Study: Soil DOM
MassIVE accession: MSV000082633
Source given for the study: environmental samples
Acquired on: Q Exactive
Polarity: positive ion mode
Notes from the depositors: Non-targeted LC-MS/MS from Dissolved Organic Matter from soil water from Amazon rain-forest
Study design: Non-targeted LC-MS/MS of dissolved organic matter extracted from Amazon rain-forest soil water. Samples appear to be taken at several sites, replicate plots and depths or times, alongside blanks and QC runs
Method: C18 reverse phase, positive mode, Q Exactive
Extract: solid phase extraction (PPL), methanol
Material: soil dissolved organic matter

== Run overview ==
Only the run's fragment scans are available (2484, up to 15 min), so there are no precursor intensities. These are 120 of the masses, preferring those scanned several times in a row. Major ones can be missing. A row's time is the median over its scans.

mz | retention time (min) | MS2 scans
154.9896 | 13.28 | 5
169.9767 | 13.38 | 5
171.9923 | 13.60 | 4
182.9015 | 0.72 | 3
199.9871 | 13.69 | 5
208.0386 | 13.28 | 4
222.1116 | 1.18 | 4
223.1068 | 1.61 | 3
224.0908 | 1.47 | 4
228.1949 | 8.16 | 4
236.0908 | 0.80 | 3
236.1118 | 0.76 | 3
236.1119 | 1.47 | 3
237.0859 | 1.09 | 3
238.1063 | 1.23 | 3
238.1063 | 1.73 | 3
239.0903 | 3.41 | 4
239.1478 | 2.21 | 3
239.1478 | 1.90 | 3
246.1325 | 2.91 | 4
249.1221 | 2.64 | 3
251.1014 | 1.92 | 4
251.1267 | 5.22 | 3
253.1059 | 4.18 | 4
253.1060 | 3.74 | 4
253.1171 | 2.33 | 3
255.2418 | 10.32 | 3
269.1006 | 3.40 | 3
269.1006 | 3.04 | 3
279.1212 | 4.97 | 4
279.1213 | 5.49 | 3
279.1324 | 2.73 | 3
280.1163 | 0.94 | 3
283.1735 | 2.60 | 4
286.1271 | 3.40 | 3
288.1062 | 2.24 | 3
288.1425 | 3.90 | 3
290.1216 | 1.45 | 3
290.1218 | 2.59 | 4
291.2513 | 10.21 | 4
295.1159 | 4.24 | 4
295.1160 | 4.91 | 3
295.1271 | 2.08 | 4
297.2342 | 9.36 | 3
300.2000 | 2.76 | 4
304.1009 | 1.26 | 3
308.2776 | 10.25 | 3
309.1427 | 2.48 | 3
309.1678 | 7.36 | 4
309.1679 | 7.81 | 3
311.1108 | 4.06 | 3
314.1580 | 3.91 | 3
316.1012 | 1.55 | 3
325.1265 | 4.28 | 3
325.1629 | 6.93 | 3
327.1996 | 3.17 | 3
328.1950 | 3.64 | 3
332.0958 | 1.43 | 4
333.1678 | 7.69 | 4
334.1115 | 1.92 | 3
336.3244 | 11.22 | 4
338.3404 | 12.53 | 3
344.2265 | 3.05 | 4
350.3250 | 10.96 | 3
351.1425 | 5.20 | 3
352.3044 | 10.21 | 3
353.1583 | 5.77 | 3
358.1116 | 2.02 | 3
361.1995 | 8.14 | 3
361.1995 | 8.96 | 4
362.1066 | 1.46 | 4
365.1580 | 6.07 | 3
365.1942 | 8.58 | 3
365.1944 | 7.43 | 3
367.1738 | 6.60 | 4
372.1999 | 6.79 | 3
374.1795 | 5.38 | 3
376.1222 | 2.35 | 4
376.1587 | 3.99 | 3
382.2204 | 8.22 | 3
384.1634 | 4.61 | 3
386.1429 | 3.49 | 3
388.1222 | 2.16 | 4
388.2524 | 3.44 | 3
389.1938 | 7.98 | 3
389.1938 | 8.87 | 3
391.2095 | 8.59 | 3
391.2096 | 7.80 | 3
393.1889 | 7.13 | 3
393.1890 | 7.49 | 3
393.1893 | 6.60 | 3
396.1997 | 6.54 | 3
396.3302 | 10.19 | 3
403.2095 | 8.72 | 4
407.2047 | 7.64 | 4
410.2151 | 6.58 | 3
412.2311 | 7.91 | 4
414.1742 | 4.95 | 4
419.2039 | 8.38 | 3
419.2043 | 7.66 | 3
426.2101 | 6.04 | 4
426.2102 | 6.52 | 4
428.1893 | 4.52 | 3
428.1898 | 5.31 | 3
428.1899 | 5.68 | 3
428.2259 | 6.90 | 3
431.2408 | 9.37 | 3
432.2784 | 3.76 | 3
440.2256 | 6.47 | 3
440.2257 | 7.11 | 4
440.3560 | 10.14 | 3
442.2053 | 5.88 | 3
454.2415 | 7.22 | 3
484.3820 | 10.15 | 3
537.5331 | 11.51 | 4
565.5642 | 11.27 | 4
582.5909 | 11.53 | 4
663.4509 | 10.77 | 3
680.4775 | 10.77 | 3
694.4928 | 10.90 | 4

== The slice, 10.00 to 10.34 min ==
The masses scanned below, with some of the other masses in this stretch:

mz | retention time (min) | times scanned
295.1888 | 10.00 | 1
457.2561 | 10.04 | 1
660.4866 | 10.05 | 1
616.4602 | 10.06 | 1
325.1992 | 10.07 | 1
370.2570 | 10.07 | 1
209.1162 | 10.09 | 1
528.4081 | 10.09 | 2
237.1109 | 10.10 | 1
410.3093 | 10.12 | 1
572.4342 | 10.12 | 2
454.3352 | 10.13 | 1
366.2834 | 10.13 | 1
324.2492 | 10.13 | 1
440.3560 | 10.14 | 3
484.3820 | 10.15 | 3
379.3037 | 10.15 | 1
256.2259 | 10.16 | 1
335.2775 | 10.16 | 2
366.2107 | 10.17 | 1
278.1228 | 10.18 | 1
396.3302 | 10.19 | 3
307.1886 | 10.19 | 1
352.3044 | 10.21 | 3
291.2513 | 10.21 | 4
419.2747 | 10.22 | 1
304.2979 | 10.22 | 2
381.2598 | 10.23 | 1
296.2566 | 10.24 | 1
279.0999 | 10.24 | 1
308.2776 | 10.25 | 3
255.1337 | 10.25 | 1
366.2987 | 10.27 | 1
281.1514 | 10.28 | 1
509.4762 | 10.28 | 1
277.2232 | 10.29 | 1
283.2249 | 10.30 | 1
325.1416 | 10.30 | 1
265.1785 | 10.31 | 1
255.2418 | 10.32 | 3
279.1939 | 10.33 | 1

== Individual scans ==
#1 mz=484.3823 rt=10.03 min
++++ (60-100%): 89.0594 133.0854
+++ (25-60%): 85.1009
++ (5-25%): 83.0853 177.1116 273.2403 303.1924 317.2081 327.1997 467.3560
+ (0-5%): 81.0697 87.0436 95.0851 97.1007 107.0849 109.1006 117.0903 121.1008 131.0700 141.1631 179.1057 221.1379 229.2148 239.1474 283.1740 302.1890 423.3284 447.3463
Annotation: Tentatively CCCCCCCCCCOCCOCCOCCOCCOCCOCCOCCO or a related isomer (C24H50O8, [M+NH4]+). Likely class: Organooxygen compounds.
Fragment ions: 467.3560 = C24H51O8+ (loss of NH3); 327.1997 = C14H31O8+; 177.1116 = C8H17O4+; 133.0854 = C6H13O3+; 117.0903 = C6H13O2+; 89.0594 = C4H9O2+; 85.1009 = C6H13+; 83.0853 = C6H11+

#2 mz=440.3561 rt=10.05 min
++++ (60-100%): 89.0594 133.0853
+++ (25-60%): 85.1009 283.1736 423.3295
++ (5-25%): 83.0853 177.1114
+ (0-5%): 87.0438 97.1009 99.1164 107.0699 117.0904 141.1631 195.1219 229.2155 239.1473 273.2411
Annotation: Likely formula C22H46O7 ([M+NH4]+, ion C22H50NO7+). Likely class: Organooxygen compounds.
Fragment ions: 423.3295 = C22H47O7+ (loss of NH3); 283.1736 = C12H27O7+; 177.1114 = C8H17O4+; 133.0853 = C6H13O3+; 99.1164 = C7H15+; 89.0594 = C4H9O2+; 85.1009 = C6H13+; 83.0853 = C6H11+
Ranked candidates for C22H46O7 [M+NH4]+: CCCCCCCCCCOCCOCCOCCOCCOCCOCCO 45%; CC(C)CCCCCCCOCCOCCOCCOCCOCCOCCO 6%; other 49%

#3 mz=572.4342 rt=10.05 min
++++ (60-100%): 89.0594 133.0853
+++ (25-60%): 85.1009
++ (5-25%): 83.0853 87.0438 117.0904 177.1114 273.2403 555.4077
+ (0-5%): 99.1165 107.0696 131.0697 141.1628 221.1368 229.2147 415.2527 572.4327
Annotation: Tentatively CCCCCCCCCCOCCOCCOCCOCCOCCOCCOCCOCCOCCO or a related isomer (C28H58O10, [M+NH4]+). Likely class: Organooxygen compounds.
Fragment ions: 572.4327 = precursor; 555.4077 = C28H59O10+ (loss of NH3); 415.2527 = C18H39O10+; 273.2403 = C16H33O3+; 229.2147 = C14H29O2+; 177.1114 = C8H17O4+; 141.1628 = C10H21+; 133.0853 = C6H13O3+; 117.0904 = C6H13O2+; 99.1165 = C7H15+; 89.0594 = C4H9O2+; 87.0438 = C4H7O2+; 85.1009 = C6H13+; 83.0853 = C6H11+

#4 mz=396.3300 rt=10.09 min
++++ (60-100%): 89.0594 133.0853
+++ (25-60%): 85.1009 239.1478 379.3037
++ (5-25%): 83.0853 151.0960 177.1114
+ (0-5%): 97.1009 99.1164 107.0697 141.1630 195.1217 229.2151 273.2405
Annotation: Tentatively 2-[2-[2-[2-(2-decoxyethoxy)ethoxy]ethoxy]ethoxy]ethanol, CCCCCCCCCCOCCOCCOCCOCCOCCO or a related isomer (C20H42O6, [M+NH4]+). Likely class: Organooxygen compounds.
Fragment ions: 379.3037 = C20H43O6+ (loss of NH3); 239.1478 = C10H23O6+; 195.1217 = C8H19O5+; 177.1114 = C8H17O4+; 151.0960 = C6H15O4+; 133.0853 = C6H13O3+; 99.1164 = C7H15+; 89.0594 = C4H9O2+; 85.1009 = C6H13+; 83.0853 = C6H11+

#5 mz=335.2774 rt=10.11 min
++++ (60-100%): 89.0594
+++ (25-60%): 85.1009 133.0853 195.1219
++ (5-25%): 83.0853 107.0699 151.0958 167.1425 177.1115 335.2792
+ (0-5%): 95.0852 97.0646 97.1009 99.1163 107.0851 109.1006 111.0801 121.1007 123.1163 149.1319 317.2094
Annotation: Likely formula C18H38O5 ([M+H]+, ion C18H39O5+). Likely class: Organooxygen compounds.
Fragment ions: 335.2792 = precursor; 195.1219 = C8H19O5+; 167.1425 = C11H19O+; 151.0958 = C6H15O4+; 107.0699 = C4H11O3+; 95.0852 = C7H11+; 85.1009 = C6H13+; 83.0853 = C6H11+

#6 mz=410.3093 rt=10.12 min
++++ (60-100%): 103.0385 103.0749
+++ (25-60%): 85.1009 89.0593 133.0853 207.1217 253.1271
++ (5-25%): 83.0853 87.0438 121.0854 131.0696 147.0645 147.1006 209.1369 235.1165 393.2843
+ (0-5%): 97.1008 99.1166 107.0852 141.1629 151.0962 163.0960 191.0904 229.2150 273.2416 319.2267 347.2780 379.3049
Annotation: [M+NH4]+ of C20H40O7; probably 2-[2-[2-[2-(2-decoxyethoxy)ethoxy]ethoxy]ethoxy]acetic acid, CCCCCCCCCCOCCOCCOCCOCCOCC(=O)O or a near isomer. Likely class: Carboxylic acids and derivatives.
Fragment ions: 393.2843 = C20H41O7+ (loss of NH3); 253.1271 = C10H21O7+; 209.1369 = C9H21O5+; 207.1217 = C9H19O5+; 163.0960 = C7H15O4+; 147.1006 = C7H15O3+; 147.0645 = C6H11O4+; 141.1629 = C10H21+; 133.0853 = C6H13O3+; 131.0696 = C6H11O3+; 121.0854 = C5H13O3+; 103.0749 = C5H11O2+; 103.0385 = C4H7O3+; 89.0593 = C4H9O2+; 87.0438 = C4H7O2+; 85.1009 = C6H13+; 83.0853 = C6H11+

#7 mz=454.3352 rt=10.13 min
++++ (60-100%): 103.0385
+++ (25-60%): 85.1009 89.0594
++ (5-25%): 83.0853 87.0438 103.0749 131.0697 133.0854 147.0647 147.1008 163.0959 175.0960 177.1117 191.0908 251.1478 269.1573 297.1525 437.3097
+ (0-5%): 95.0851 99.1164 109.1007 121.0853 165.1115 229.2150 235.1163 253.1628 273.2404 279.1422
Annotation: Tentatively CCCCCCCCCCOCCOCCOCCOCCOCCOCC(=O)O or a related isomer (C22H44O8, [M+NH4]+).
Fragment ions: 437.3097 = C22H45O8+ (loss of NH3); 297.1525 = C12H25O8+; 251.1478 = C11H23O6+; 229.2150 = C14H29O2+; 191.0908 = C8H15O5+; 177.1117 = C8H17O4+; 175.0960 = C8H15O4+; 163.0959 = C7H15O4+; 147.1008 = C7H15O3+; 147.0647 = C6H11O4+; 133.0854 = C6H13O3+; 131.0697 = C6H11O3+; 103.0749 = C5H11O2+; 103.0385 = C4H7O3+; 89.0594 = C4H9O2+; 87.0438 = C4H7O2+; 85.1009 = C6H13+; 83.0853 = C6H11+

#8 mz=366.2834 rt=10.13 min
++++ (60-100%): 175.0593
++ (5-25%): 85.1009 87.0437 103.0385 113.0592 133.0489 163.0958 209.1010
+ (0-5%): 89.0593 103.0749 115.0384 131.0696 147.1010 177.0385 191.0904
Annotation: Likely formula C18H36O6 ([M+NH4]+, ion C18H40NO6+).
Fragment ions: 209.1010 = C8H17O6+; 175.0593 = C7H11O5+; 163.0958 = C7H15O4+; 133.0489 = C5H9O4+; 113.0592 = C6H9O2+; 103.0385 = C4H7O3+; 87.0437 = C4H7O2+; 85.1009 = C6H13+
Ranked candidates for C18H36O6 [M+NH4]+: 2-[2-[2-(2-decoxyethoxy)ethoxy]ethoxy]acetic acid, CCCCCCCCCCOCCOCCOCCOCC(=O)O 29%; other 71%

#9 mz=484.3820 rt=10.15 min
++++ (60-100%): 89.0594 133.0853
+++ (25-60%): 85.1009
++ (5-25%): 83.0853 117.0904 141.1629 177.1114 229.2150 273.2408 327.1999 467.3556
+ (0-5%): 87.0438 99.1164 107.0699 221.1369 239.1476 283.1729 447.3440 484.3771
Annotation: Tentatively CCCCCCCCCCOCCOCCOCCOCCOCCOCCOCCO or a related isomer (C24H50O8, [M+NH4]+). Likely class: Organooxygen compounds.
Fragment ions: 484.3771 = precursor; 467.3556 = C24H51O8+ (loss of NH3); 327.1999 = C14H31O8+; 229.2150 = C14H29O2+; 177.1114 = C8H17O4+; 141.1629 = C10H21+; 133.0853 = C6H13O3+; 117.0904 = C6H13O2+; 99.1164 = C7H15+; 89.0594 = C4H9O2+; 85.1009 = C6H13+; 83.0853 = C6H11+

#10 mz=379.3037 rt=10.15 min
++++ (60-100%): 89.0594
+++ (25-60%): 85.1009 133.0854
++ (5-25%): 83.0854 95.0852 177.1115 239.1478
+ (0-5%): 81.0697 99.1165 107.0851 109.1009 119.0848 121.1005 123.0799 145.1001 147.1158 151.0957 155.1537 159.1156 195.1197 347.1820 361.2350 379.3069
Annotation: Appears at about the same time as scan 4, and the two masses fit one molecule, C20H42O6, as [M+NH4]+ there and [M+H]+ here. Tentatively 2-[2-[2-[2-(2-decoxyethoxy)ethoxy]ethoxy]ethoxy]ethanol, CCCCCCCCCCOCCOCCOCCOCCOCCO or a related isomer (C20H42O6, [M+H]+). Likely class: Organooxygen compounds.
Fragment ions: 379.3069 = precursor; 239.1478 = C10H23O6+; 177.1115 = C8H17O4+; 133.0854 = C6H13O3+; 121.1005 = C9H13+; 107.0851 = C8H11+; 95.0852 = C7H11+; 89.0594 = C4H9O2+; 85.1009 = C6H13+; 83.0854 = C6H11+; 81.0697 = C6H9+

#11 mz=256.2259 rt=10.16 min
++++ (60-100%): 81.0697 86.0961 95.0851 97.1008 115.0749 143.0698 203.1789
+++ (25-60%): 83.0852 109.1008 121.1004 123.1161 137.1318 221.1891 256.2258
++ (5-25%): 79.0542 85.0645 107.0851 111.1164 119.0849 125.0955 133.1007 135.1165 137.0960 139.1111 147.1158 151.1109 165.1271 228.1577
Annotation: Ion formula C15H30NO2+; adduct and structure open.
Fragment ions: 256.2258 = precursor; 221.1891 = C15H25O+ (loss of H2O + NH3); 203.1789 = C15H23+ (loss of 2 H2O + NH3); 139.1111 = C9H15O+; 137.1318 = C10H17+; 137.0960 = C9H13O+; 135.1165 = C10H15+; 133.1007 = C10H13+; 125.0955 = C8H13O+; 123.1161 = C9H15+; 121.1004 = C9H13+; 119.0849 = C9H11+; 115.0749 = C6H11O2+; 111.1164 = C8H15+; 109.1008 = C8H13+; 107.0851 = C8H11+; 97.1008 = C7H13+; 95.0851 = C7H11+; 85.0645 = C5H9O+; 83.0852 = C6H11+; 81.0697 = C6H9+; 79.0542 = C6H7+

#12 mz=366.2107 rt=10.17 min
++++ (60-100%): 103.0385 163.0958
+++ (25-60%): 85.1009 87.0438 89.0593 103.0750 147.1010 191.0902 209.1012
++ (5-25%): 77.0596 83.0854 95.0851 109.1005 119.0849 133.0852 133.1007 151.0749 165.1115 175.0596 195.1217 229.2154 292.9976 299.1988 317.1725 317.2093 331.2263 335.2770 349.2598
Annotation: Ion formula probably C16H32NO8+.
Fragment ions: 229.2154 = C14H29O2+; 209.1012 = C8H17O6+; 195.1217 = C8H19O5+; 191.0902 = C8H15O5+; 175.0596 = C7H11O5+; 165.1115 = C7H17O4+; 163.0958 = C7H15O4+; 151.0749 = C9H11O2+; 147.1010 = C7H15O3+; 133.1007 = C10H13+; 133.0852 = C6H13O3+; 119.0849 = C9H11+; 109.1005 = C8H13+; 103.0750 = C5H11O2+; 103.0385 = C4H7O3+; 95.0851 = C7H11+; 89.0593 = C4H9O2+; 87.0438 = C4H7O2+; 85.1009 = C6H13+; 83.0854 = C6H11+; 77.0596 = C3H9O2+

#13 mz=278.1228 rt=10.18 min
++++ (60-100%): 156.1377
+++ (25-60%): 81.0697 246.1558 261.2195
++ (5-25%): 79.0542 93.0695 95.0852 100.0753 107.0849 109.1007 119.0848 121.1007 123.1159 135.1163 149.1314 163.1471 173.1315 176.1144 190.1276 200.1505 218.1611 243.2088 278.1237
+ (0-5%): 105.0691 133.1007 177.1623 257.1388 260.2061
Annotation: Fragments with one fitting formula: 100.0753 C5H10NO+, 81.0697 C6H9+, 79.0542 C6H7+.

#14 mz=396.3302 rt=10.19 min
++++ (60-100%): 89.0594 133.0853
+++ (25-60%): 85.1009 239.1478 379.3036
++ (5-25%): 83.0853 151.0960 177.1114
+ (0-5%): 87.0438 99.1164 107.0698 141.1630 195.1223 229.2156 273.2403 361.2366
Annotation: Tentatively 2-[2-[2-[2-(2-decoxyethoxy)ethoxy]ethoxy]ethoxy]ethanol, CCCCCCCCCCOCCOCCOCCOCCOCCO or a related isomer (C20H42O6, [M+NH4]+). Likely class: Organooxygen compounds.
Fragment ions: 379.3036 = C20H43O6+ (loss of NH3); 239.1478 = C10H23O6+; 177.1114 = C8H17O4+; 151.0960 = C6H15O4+; 133.0853 = C6H13O3+; 89.0594 = C4H9O2+; 85.1009 = C6H13+; 83.0853 = C6H11+

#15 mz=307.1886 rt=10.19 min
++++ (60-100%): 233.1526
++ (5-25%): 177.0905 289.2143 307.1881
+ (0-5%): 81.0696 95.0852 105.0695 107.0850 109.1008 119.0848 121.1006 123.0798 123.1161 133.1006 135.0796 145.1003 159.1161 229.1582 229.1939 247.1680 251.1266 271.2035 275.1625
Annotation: Ion formula C18H27O4+; adduct and structure open.
Fragment ions: 307.1881 = precursor; 275.1625 = C17H23O3+ (loss of CH4O); 233.1526 = C15H21O2+ (loss of C3H6O2); 177.0905 = C11H13O2+; 121.1006 = C9H13+

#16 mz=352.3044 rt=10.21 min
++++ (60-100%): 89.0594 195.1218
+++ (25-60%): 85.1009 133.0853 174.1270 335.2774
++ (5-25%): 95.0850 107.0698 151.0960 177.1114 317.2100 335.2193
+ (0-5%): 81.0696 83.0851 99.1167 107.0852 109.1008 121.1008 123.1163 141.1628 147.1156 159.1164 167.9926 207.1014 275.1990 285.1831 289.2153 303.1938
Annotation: Elutes with scan 5, and together they fit one molecule, C18H38O5, as [M+H]+ there and [M+NH4]+ here. Going by this scan only: Mass differences fit NH3 to 335.2774. Fragments with one fitting formula: 151.0960 C6H15O4+, 133.0853 C6H13O3+, 107.0698 C4H11O3+, 95.0850 C7H11+, 89.0594 C4H9O2+, 85.1009 C6H13+. Possible markers: 133.0853 (polyethylene glycol unit), 89.0594 (polyethylene glycol unit).

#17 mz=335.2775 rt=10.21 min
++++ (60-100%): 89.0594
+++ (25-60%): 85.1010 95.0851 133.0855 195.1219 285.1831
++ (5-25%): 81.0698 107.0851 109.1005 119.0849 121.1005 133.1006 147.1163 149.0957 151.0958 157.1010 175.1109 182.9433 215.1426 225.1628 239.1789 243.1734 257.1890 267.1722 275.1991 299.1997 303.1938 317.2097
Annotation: Ion formula probably C18H39O5+.
Fragment ions: 195.1219 = C8H19O5+; 151.0958 = C6H15O4+; 149.0957 = C10H13O+; 147.1163 = C11H15+; 133.1006 = C10H13+; 121.1005 = C9H13+; 119.0849 = C9H11+; 109.1005 = C8H13+; 107.0851 = C8H11+; 95.0851 = C7H11+; 85.1010 = C6H13+; 81.0698 = C6H9+
Ranked candidates for C18H38O5 [M+H]+: 2-[2-[2-(2-decoxyethoxy)ethoxy]ethoxy]ethanol, CCCCCCCCCCOCCOCCOCCOCCO 29%; other 71%

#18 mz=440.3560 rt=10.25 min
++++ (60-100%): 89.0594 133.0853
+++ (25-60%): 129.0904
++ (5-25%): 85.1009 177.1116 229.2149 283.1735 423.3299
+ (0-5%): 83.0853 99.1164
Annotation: Tentatively CCCCCCCCCCOCCOCCOCCOCCOCCOCCO or a related isomer (C22H46O7, [M+NH4]+). Likely class: Organooxygen compounds.
Fragment ions: 423.3299 = C22H47O7+ (loss of NH3); 283.1735 = C12H27O7+; 229.2149 = C14H29O2+; 177.1116 = C8H17O4+; 133.0853 = C6H13O3+; 129.0904 = C7H13O2+; 89.0594 = C4H9O2+; 85.1009 = C6H13+
Ranked candidates for C22H46O7 [M+NH4]+: CCCCCCCCCCOCCOCCOCCOCCOCCOCCO 35%; other 65%

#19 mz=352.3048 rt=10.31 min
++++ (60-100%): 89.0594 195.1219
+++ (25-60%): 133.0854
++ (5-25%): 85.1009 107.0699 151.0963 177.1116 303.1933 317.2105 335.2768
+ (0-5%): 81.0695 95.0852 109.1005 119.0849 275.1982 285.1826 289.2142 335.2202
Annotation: Elutes with scan 5, and together they fit one molecule, C18H38O5, as [M+H]+ there and [M+NH4]+ here. Without that clue: Fragments with one fitting formula: 151.0963 C6H15O4+, 133.0854 C6H13O3+, 107.0699 C4H11O3+, 89.0594 C4H9O2+, 85.1009 C6H13+. Possible markers: 133.0854 (polyethylene glycol unit), 89.0594 (polyethylene glycol unit).

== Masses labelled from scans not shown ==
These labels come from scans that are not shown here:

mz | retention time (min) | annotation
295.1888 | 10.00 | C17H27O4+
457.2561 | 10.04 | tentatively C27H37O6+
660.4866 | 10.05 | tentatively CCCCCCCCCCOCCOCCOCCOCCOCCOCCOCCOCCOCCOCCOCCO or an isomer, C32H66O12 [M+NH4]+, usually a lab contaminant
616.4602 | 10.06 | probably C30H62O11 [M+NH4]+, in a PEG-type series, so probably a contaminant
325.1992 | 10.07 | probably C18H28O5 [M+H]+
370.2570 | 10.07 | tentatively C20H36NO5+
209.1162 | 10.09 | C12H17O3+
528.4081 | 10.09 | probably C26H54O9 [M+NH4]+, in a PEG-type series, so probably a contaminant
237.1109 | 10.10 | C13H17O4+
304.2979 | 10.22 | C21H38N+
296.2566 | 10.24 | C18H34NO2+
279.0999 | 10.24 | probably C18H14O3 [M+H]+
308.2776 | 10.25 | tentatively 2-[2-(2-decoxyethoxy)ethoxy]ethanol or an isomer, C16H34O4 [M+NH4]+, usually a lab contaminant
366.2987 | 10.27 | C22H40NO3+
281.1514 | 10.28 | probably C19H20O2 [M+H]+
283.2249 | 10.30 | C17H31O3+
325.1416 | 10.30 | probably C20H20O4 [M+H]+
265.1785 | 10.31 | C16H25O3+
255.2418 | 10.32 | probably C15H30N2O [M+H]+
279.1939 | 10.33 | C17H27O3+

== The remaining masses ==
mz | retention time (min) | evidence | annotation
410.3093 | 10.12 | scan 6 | likely 2-[2-[2-[2-(2-decoxyethoxy)ethoxy]ethoxy]ethoxy]acetic acid or an isomer, C20H40O7 [M+NH4]+, usually a lab contaminant
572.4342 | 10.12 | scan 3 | tentatively CCCCCCCCCCOCCOCCOCCOCCOCCOCCOCCOCCOCCO or an isomer, C28H58O10 [M+NH4]+, usually a lab contaminant
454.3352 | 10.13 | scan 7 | tentatively CCCCCCCCCCOCCOCCOCCOCCOCCOCC(=O)O or an isomer, C22H44O8 [M+NH4]+, usually a lab contaminant
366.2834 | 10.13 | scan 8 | probably C18H36O6 [M+NH4]+
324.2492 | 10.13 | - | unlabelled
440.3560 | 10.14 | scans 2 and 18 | tentatively CCCCCCCCCCOCCOCCOCCOCCOCCOCCO or an isomer, C22H46O7 [M+NH4]+, usually a lab contaminant
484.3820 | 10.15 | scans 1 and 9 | tentatively CCCCCCCCCCOCCOCCOCCOCCOCCOCCOCCO or an isomer, C24H50O8 [M+NH4]+, usually a lab contaminant
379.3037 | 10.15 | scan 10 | tentatively 2-[2-[2-[2-(2-decoxyethoxy)ethoxy]ethoxy]ethoxy]ethanol or an isomer, C20H42O6 [M+H]+, usually a lab contaminant
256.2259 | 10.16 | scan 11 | C15H30NO2+
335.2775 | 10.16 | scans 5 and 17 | probably C18H38O5 [M+H]+
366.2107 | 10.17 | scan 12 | tentatively C16H32NO8+
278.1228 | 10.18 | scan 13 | unlabelled
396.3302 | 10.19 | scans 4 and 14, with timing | probably [M+NH4]+ of the molecule that gives 379.3037 (C20H42O6), usually a lab contaminant
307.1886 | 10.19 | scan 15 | C18H27O4+
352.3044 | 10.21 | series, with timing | probably [M+NH4]+ of the molecule that gives 335.2775 (C18H38O5)
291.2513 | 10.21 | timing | probably [M+H]+ of the molecule that gives 308.2776 (tentatively 2-[2-(2-decoxyethoxy)ethoxy]ethanol or an isomer), usually a lab contaminant
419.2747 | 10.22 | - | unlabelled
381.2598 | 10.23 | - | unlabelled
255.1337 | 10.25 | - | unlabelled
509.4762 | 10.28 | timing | probably [2M+H]+ of the molecule that gives 255.2418 (C15H30N2O)
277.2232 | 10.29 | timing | probably [M+Na]+ of the molecule that gives 255.2418 (C15H30N2O)

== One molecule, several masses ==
- At 10.15 min, 2 masses probably come from one molecule, tentatively 2-[2-[2-[2-(2-decoxyethoxy)ethoxy]ethoxy]ethoxy]ethanol or an isomer (C20H42O6), usually a lab contaminant: 379.3037 [M+H]+ and 396.3302 [M+NH4]+.
- At 10.16 min, 2 masses probably come from one molecule, C18H38O5: 335.2775 [M+H]+ and 352.3044 [M+NH4]+.
- At 10.25 min, 2 masses probably come from one molecule, tentatively 2-[2-(2-decoxyethoxy)ethoxy]ethanol or an isomer (C16H34O4), usually a lab contaminant: 308.2776 [M+NH4]+ and 291.2513 [M+H]+.
- At 10.32 min, 3 masses probably come from one molecule, C15H30N2O: 255.2418 [M+H]+, 277.2232 [M+Na]+ and 509.4762 [2M+H]+.